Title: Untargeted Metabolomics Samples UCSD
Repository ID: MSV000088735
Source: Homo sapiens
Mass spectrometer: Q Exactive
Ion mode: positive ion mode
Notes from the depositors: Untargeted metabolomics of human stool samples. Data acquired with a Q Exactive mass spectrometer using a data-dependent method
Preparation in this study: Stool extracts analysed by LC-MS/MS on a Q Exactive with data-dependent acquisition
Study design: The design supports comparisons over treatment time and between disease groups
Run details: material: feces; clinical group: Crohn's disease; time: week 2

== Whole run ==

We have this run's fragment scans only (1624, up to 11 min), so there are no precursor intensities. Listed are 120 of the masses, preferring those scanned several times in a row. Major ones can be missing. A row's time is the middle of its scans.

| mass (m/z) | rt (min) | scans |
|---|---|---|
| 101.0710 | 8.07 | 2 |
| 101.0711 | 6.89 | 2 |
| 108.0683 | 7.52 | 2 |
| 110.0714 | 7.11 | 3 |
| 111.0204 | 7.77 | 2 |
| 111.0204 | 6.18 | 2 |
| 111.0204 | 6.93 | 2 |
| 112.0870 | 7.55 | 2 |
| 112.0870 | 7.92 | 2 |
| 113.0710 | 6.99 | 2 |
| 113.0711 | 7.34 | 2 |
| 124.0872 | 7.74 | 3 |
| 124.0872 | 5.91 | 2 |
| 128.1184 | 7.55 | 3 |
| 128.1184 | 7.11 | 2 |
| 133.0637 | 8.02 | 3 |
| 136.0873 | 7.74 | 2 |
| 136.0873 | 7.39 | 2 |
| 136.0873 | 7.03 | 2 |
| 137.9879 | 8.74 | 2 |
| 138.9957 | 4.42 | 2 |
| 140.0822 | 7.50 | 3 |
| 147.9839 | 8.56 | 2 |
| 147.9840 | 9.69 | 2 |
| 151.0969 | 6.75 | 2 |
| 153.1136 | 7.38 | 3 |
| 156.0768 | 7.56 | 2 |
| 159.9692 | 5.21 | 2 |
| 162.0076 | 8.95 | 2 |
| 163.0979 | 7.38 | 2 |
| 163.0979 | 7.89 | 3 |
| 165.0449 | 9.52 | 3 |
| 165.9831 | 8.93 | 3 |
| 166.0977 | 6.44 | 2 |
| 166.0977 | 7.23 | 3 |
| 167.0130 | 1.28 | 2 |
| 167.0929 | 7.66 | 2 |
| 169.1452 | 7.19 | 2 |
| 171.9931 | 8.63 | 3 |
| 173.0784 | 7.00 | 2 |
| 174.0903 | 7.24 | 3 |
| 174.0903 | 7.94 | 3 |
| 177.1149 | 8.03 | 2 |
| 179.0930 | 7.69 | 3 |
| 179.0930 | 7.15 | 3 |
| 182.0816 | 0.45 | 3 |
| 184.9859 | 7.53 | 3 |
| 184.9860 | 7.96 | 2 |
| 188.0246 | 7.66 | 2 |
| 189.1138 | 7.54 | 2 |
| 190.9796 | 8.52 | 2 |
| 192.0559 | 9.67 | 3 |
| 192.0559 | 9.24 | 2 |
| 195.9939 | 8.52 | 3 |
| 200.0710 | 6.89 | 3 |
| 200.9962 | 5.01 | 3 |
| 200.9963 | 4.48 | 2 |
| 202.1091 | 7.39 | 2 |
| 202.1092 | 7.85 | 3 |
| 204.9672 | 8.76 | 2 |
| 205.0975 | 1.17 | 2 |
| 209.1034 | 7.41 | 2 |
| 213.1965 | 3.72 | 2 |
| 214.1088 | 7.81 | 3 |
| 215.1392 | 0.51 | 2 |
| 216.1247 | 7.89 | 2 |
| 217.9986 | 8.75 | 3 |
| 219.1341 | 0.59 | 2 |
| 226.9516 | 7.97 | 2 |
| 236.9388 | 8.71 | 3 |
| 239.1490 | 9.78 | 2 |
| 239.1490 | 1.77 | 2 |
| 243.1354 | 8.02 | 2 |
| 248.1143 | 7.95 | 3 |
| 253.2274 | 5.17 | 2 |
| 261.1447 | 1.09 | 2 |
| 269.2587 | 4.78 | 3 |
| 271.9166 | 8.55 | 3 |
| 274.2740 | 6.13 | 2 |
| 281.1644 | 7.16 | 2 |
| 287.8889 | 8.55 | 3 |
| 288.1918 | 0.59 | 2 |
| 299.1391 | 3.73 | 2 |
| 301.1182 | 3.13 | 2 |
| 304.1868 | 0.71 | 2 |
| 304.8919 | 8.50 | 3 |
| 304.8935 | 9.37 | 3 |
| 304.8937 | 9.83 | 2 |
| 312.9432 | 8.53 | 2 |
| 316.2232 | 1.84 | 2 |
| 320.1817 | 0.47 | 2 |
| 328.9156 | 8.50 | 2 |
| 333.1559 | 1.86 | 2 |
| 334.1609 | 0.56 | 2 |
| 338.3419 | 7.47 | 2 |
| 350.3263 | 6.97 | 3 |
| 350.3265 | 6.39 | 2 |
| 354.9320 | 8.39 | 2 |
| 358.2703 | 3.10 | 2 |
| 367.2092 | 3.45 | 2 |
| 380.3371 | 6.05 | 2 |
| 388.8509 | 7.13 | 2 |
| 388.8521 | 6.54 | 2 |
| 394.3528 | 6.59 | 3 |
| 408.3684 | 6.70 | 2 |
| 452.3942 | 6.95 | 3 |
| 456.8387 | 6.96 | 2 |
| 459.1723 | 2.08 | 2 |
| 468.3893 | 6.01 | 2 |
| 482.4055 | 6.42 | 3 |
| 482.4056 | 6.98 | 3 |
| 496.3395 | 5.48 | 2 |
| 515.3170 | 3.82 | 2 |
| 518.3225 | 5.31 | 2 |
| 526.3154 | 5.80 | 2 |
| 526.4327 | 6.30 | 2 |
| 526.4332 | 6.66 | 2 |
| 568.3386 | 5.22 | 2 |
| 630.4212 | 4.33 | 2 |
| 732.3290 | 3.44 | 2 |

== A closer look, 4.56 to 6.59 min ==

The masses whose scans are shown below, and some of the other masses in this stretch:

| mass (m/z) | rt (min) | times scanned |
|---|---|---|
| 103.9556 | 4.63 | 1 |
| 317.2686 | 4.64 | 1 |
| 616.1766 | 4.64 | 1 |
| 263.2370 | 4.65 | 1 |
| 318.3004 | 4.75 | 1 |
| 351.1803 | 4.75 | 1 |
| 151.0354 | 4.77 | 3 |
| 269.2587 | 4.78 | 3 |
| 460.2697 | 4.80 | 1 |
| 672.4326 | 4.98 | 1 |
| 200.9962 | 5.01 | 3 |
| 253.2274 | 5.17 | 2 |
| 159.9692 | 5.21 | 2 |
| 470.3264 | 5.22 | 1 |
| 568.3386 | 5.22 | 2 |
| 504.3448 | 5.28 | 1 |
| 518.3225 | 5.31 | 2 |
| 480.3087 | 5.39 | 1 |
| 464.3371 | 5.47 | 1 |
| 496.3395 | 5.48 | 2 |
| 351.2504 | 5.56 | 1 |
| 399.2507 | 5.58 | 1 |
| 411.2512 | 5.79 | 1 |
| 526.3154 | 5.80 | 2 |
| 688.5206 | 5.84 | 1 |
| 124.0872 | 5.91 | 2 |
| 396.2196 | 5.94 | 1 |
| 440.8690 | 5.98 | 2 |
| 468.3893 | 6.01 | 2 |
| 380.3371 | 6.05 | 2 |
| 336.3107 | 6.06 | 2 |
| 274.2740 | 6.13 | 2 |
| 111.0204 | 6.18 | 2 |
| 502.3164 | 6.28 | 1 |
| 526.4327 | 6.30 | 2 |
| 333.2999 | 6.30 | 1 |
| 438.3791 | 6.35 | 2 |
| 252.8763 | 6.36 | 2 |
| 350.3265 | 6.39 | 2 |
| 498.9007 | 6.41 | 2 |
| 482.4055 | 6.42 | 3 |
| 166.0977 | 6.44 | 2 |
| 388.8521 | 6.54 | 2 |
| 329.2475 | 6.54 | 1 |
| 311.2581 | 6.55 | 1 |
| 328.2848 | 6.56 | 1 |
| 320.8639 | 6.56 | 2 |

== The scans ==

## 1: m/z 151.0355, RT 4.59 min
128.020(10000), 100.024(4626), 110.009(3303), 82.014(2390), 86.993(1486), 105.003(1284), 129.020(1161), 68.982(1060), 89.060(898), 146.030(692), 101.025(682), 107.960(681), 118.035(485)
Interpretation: Probably not a sample metabolite as such: magnesium adduct ion, MgC5H7N2O2+.

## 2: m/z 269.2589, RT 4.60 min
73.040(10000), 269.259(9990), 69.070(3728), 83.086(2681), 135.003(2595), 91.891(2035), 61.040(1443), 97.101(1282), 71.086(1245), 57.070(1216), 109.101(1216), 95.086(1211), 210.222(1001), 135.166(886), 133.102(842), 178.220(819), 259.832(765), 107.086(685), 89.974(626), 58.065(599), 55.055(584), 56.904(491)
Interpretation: Ion C16H33N2O+, likely [M+H]+ of C16H32N2O; structure open.
Annotated peaks:
- 55.055 = C4H7+
- 57.070 = C4H9+
- 58.065 = C3H8N+
- 69.070 = C5H9+
- 71.086 = C5H11+ loss of C11H22N2O
- 73.040 = C2H5N2O+ loss of C14H28
- 83.086 = C6H11+ loss of C10H22N2O
- 95.086 = C7H11+ loss of C9H22N2O
- 97.101 = C7H13+ loss of C9H20N2O
- 107.086 = C8H11+
- 109.101 = C8H13+ loss of C8H20N2O
- 133.102 = C10H13+
- 210.222 = C14H28N+ loss of C2H5NO
- 269.259 = C16H33N2O+ (precursor)

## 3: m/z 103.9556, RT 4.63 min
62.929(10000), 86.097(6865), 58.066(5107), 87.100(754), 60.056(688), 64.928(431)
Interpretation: No annotation.

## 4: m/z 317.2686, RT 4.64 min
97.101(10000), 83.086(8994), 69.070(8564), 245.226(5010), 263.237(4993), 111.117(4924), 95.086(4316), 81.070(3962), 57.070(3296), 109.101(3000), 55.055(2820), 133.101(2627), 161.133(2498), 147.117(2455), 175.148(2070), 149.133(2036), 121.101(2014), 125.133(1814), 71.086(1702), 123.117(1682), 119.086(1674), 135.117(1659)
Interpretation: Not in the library, but it fragments like Methyl 12-hydroxyoctadecanoate (CCCCCCC(O)CCCCCCCCCCC(=O)OC) offset by +1.9793 = +O -CH2. That gives C18H36O4 ([M+H]+). The link is tentative.
Annotated peaks:
- 55.055 = C4H7+
- 57.070 = C4H9+
- 69.070 = C5H9+
- 71.086 = C5H11+
- 81.070 = C6H9+
- 83.086 = C6H11+
- 95.086 = C7H11+
- 97.101 = C7H13+
- 109.101 = C8H13+
- 111.117 = C8H15+
- 121.101 = C9H13+
- 123.117 = C9H15+
- 125.133 = C9H17+ loss of C9H20O4
- 135.117 = C10H15+
- 149.133 = C11H17+

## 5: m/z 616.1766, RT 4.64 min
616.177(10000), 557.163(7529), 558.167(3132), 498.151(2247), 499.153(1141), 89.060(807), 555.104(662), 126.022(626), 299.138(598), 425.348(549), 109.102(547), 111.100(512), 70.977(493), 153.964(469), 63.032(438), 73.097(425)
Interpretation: Fragments with one fitting formula: 109.102 C8H13+, 89.060 C4H9O2+.

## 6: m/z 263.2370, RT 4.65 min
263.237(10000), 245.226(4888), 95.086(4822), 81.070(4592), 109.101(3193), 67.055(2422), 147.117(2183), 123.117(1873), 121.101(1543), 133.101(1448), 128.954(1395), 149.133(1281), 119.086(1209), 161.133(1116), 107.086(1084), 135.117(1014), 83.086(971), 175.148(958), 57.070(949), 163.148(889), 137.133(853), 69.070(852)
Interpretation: The ion is C18H31O+. Likely class: Fatty Acyls.
Annotated peaks:
- 57.070 = C4H9+
- 67.055 = C5H7+ loss of C13H24O
- 69.070 = C5H9+ loss of C13H22O
- 81.070 = C6H9+ loss of C12H22O
- 83.086 = C6H11+ loss of C12H20O
- 95.086 = C7H11+ loss of C11H20O
- 107.086 = C8H11+ loss of C10H20O
- 109.101 = C8H13+ loss of C10H18O
- 119.086 = C9H11+ loss of C9H20O
- 121.101 = C9H13+ loss of C9H18O
- 123.117 = C9H15+ loss of C9H16O
- 133.101 = C10H13+ loss of C8H18O
- 135.117 = C10H15+ loss of C8H16O
- 137.133 = C10H17+ loss of C8H14O
- 147.117 = C11H15+ loss of C7H16O
- 149.133 = C11H17+ loss of C7H14O
- 161.133 = C12H17+ loss of C6H14O
- 163.148 = C12H19+ loss of C6H12O
- 175.148 = C13H19+ loss of C5H12O
- 245.226 = C18H29+ loss of H2O
- 263.237 = C18H31O+ (precursor)

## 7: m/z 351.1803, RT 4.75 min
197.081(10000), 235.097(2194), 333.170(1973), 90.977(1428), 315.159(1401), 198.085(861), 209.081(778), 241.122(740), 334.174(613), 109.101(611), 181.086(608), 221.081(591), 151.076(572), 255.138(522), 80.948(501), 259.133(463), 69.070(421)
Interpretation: Ion C19H27O6+, likely [M+H]+ of C19H26O6; structure open.
Annotated peaks:
- 69.070 = C5H9+
- 109.101 = C8H13+
- 151.076 = C9H11O2+
- 181.086 = C10H13O3+ loss of C9H14O3
- 197.081 = C10H13O4+ loss of C9H14O2
- 209.081 = C11H13O4+ loss of C8H14O2
- 221.081 = C12H13O4+ loss of C7H14O2
- 235.097 = C13H15O4+ loss of C6H12O2
- 241.122 = C16H17O2+
- 255.138 = C17H19O2+
- 259.133 = C16H19O3+ loss of C3H8O3
- 315.159 = C19H23O4+ loss of 2 H2O
- 333.170 = C19H25O5+ loss of H2O

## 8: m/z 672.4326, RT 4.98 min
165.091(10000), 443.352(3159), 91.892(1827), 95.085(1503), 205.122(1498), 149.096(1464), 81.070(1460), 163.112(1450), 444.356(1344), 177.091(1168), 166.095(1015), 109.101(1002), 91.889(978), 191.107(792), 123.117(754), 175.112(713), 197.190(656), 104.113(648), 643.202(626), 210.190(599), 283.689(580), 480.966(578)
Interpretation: Ion C35H62NO11+, likely [M+NH4]+ of C35H58O11; structure open.
Annotated peaks:
- 81.070 = C6H9+
- 95.085 = C7H11+
- 109.101 = C8H13+
- 123.117 = C9H15+
- 149.096 = C10H13O+
- 163.112 = C11H15O+
- 165.091 = C10H13O2+
- 175.112 = C12H15O+
- 177.091 = C11H13O2+
- 191.107 = C12H15O2+
- 197.190 = C13H25O+
- 205.122 = C13H17O2+
- 443.352 = C29H47O3+

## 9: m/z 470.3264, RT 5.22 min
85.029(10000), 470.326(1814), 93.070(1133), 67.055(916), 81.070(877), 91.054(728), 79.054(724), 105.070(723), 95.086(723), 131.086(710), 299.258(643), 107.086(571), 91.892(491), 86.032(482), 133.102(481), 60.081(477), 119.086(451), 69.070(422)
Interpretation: The ion is C29H44NO4+.
Annotated peaks:
- 60.081 = C3H10N+
- 67.055 = C5H7+
- 69.070 = C5H9+
- 79.054 = C6H7+
- 81.070 = C6H9+
- 85.029 = C4H5O2+
- 91.054 = C7H7+
- 93.070 = C7H9+
- 95.086 = C7H11+
- 105.070 = C8H9+
- 107.086 = C8H11+
- 119.086 = C9H11+
- 131.086 = C10H11+
- 133.102 = C10H13+
- 299.258 = C18H35O3+ loss of C11H9NO
- 470.326 = C29H44NO4+ (precursor)

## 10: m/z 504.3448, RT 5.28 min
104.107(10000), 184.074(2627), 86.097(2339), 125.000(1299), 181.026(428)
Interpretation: Ion C26H51NO6P+, likely [M+H]+ of C26H50NO6P; structure open. Likely class: Glycerophospholipids.
Annotated peaks:
- 86.097 = C5H12N+
- 104.107 = C5H14NO+
- 125.000 = C2H6O4P+
- 181.026 = C5H10O5P+
- 184.074 = C5H15NO4P+

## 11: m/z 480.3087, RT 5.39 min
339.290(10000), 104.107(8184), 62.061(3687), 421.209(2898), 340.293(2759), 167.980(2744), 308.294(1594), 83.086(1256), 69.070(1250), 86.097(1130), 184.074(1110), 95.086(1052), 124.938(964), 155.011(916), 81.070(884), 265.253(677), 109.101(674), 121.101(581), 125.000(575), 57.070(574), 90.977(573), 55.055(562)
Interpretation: The ion is C23H47NO7P+. Likely class: Glycerophospholipids.
Annotated peaks:
- 55.055 = C4H7+
- 57.070 = C4H9+
- 62.061 = C2H8NO+
- 69.070 = C5H9+
- 81.070 = C6H9+
- 83.086 = C6H11+
- 86.097 = C5H12N+
- 95.086 = C7H11+
- 104.107 = C5H14NO+
- 109.101 = C8H13+
- 121.101 = C9H13+
- 125.000 = C2H6O4P+
- 155.011 = C3H8O5P+
- 184.074 = C5H15NO4P+
- 265.253 = C18H33O+
- 308.294 = C20H38NO+ loss of C3H9O6P
- 339.290 = C21H39O3+ loss of C2H8NO4P

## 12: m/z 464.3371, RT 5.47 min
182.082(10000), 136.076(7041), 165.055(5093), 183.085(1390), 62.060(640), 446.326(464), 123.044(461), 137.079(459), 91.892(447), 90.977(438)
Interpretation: Ion C27H46NO5+, likely [M+H]+ of C27H45NO5; structure open. Likely class: Carboxylic acids and derivatives.
Annotated peaks:
- 62.060 = C2H8NO+
- 123.044 = C7H7O2+
- 136.076 = C8H10NO+
- 165.055 = C9H9O3+
- 182.082 = C9H12NO3+
- 446.326 = C27H44NO4+ loss of H2O

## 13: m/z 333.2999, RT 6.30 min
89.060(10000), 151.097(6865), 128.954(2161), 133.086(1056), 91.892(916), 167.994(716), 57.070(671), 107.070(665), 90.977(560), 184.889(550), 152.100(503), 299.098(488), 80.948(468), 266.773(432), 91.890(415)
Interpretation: The ion is C19H41O4+. Another ion of the same compound would help confirm this.
Annotated peaks:
- 57.070 = C4H9+
- 107.070 = C4H11O3+
- 151.097 = C6H15O4+ loss of C13H26

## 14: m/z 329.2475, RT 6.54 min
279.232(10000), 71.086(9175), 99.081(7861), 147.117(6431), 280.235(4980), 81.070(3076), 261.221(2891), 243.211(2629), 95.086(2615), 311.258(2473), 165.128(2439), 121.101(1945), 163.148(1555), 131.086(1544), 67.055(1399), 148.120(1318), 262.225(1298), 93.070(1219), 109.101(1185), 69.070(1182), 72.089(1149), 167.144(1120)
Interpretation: The ion is C22H33O2+.
Annotated peaks:
- 67.055 = C5H7+
- 69.070 = C5H9+
- 71.086 = C5H11+
- 81.070 = C6H9+
- 93.070 = C7H9+
- 95.086 = C7H11+
- 99.081 = C6H11O+
- 109.101 = C8H13+
- 121.101 = C9H13+
- 131.086 = C10H11+ loss of C12H22O2
- 147.117 = C11H15+ loss of C11H18O2
- 163.148 = C12H19+ loss of C10H14O2
- 165.128 = C11H17O+ loss of C11H16O
- 167.144 = C11H19O+ loss of C11H14O
- 243.211 = C18H27+ loss of C4H6O2
- 261.221 = C18H29O+ loss of C4H4O
- 279.232 = C18H31O2+ loss of C4H2

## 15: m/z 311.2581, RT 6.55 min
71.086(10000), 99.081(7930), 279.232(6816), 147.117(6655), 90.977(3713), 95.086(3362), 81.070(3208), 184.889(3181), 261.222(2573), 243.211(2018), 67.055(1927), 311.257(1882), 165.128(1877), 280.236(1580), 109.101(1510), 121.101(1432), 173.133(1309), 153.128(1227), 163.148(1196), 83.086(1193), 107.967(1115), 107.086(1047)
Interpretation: The ion is C19H35O3+.
Annotated peaks:
- 67.055 = C5H7+
- 71.086 = C5H11+
- 81.070 = C6H9+
- 83.086 = C6H11+
- 95.086 = C7H11+
- 99.081 = C6H11O+
- 107.086 = C8H11+
- 109.101 = C8H13+
- 121.101 = C9H13+ loss of C10H22O3
- 147.117 = C11H15+
- 153.128 = C10H17O+ loss of C9H18O2
- 163.148 = C12H19+ loss of C7H16O3
- 165.128 = C11H17O+ loss of C8H18O2
- 243.211 = C18H27+
- 261.222 = C18H29O+
- 279.232 = C18H31O2+ loss of CH4O
- 311.257 = C19H35O3+ (precursor)

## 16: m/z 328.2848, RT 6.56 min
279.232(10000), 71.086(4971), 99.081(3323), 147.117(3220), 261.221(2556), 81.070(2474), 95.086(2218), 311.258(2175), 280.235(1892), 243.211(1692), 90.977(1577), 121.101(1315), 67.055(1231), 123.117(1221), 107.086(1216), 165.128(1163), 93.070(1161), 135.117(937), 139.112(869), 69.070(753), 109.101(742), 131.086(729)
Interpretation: Tentatively the lipid FA 18:2;O methyl ester (C19H34O3, [M+NH4]+).
Annotated peaks:
- 67.055 = C5H7+
- 69.070 = C5H9+
- 71.086 = C5H11+
- 81.070 = C6H9+
- 93.070 = C7H9+
- 95.086 = C7H11+
- 99.081 = C6H11O+
- 107.086 = C8H11+
- 109.101 = C8H13+
- 121.101 = C9H13+
- 123.117 = C9H15+
- 131.086 = C10H11+
- 135.117 = C10H15+
- 139.112 = C9H15O+ loss of C10H23NO2
- 147.117 = C11H15+
- 165.128 = C11H17O+
- 243.211 = C18H27+
- 261.221 = C18H29O+
- 279.232 = C18H31O2+
- 311.258 = C19H35O3+ loss of NH3

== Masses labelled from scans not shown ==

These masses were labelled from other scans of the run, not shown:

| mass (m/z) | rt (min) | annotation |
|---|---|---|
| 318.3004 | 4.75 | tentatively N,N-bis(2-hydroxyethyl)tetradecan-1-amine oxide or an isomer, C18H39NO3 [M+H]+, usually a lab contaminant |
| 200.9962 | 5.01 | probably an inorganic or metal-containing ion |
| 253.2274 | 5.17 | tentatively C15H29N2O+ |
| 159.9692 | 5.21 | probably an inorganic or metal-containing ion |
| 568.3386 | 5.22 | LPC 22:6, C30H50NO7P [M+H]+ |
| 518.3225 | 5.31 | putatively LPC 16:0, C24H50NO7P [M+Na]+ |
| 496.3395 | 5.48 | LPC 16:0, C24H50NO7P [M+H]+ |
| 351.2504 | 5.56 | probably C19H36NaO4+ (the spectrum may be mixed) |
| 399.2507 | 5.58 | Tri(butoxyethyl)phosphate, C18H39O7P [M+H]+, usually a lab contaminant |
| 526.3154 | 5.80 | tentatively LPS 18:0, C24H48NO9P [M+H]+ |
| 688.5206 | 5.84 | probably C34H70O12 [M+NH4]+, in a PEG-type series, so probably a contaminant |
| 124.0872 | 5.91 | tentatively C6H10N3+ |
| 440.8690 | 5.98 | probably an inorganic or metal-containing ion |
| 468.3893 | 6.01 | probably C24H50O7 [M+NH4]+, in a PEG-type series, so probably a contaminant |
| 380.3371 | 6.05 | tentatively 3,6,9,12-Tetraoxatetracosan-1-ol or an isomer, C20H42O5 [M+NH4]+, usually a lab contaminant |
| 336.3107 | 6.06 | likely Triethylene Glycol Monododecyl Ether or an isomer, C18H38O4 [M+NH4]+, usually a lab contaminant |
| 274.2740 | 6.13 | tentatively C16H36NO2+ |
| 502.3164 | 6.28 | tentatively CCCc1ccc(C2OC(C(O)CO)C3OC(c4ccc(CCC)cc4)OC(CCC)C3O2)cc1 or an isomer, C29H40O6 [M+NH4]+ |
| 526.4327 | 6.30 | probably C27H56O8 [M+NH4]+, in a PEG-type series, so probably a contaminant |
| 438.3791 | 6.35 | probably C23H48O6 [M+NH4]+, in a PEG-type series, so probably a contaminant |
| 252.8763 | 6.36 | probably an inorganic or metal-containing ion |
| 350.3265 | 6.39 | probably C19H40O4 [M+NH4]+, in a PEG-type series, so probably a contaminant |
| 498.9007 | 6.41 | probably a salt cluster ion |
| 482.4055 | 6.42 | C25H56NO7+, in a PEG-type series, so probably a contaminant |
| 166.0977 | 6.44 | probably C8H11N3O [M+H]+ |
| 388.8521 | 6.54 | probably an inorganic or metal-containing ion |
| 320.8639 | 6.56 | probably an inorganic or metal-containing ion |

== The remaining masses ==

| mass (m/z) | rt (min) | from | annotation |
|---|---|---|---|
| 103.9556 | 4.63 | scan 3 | unassigned |
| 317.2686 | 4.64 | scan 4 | probably C18H36O4 [M+H]+ |
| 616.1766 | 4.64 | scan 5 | unassigned |
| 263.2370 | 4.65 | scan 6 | C18H31O+ |
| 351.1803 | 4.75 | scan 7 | probably C19H26O6 [M+H]+ |
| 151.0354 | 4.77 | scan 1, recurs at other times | probably a magnesium adduct ion (perhaps background, or a peak's tail) |
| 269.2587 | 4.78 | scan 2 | probably C16H32N2O [M+H]+ |
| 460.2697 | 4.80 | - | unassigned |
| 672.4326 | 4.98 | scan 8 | probably C35H58O11 [M+NH4]+ |
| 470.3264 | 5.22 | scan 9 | C29H44NO4+ |
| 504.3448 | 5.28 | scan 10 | probably C26H50NO6P [M+H]+ |
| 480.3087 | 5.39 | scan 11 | C23H47NO7P+ |
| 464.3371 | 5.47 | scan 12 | probably C27H45NO5 [M+H]+ |
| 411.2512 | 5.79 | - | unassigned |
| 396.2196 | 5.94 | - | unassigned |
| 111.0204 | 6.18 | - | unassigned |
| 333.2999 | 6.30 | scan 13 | probably C19H41O4+ |
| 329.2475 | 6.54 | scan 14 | C22H33O2+ |
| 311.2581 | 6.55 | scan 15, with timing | probably [M+H]+ of the molecule that gives 328.2848 (tentatively FA 18:2;O methyl ester) |
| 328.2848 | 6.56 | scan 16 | tentatively FA 18:2;O methyl ester, C19H34O3 [M+NH4]+ |

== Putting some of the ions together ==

- At 6.56 min, 2 masses probably come from one molecule, tentatively FA 18:2;O methyl ester (C19H34O3): 328.2848 [M+NH4]+ and 311.2581 [M+H]+.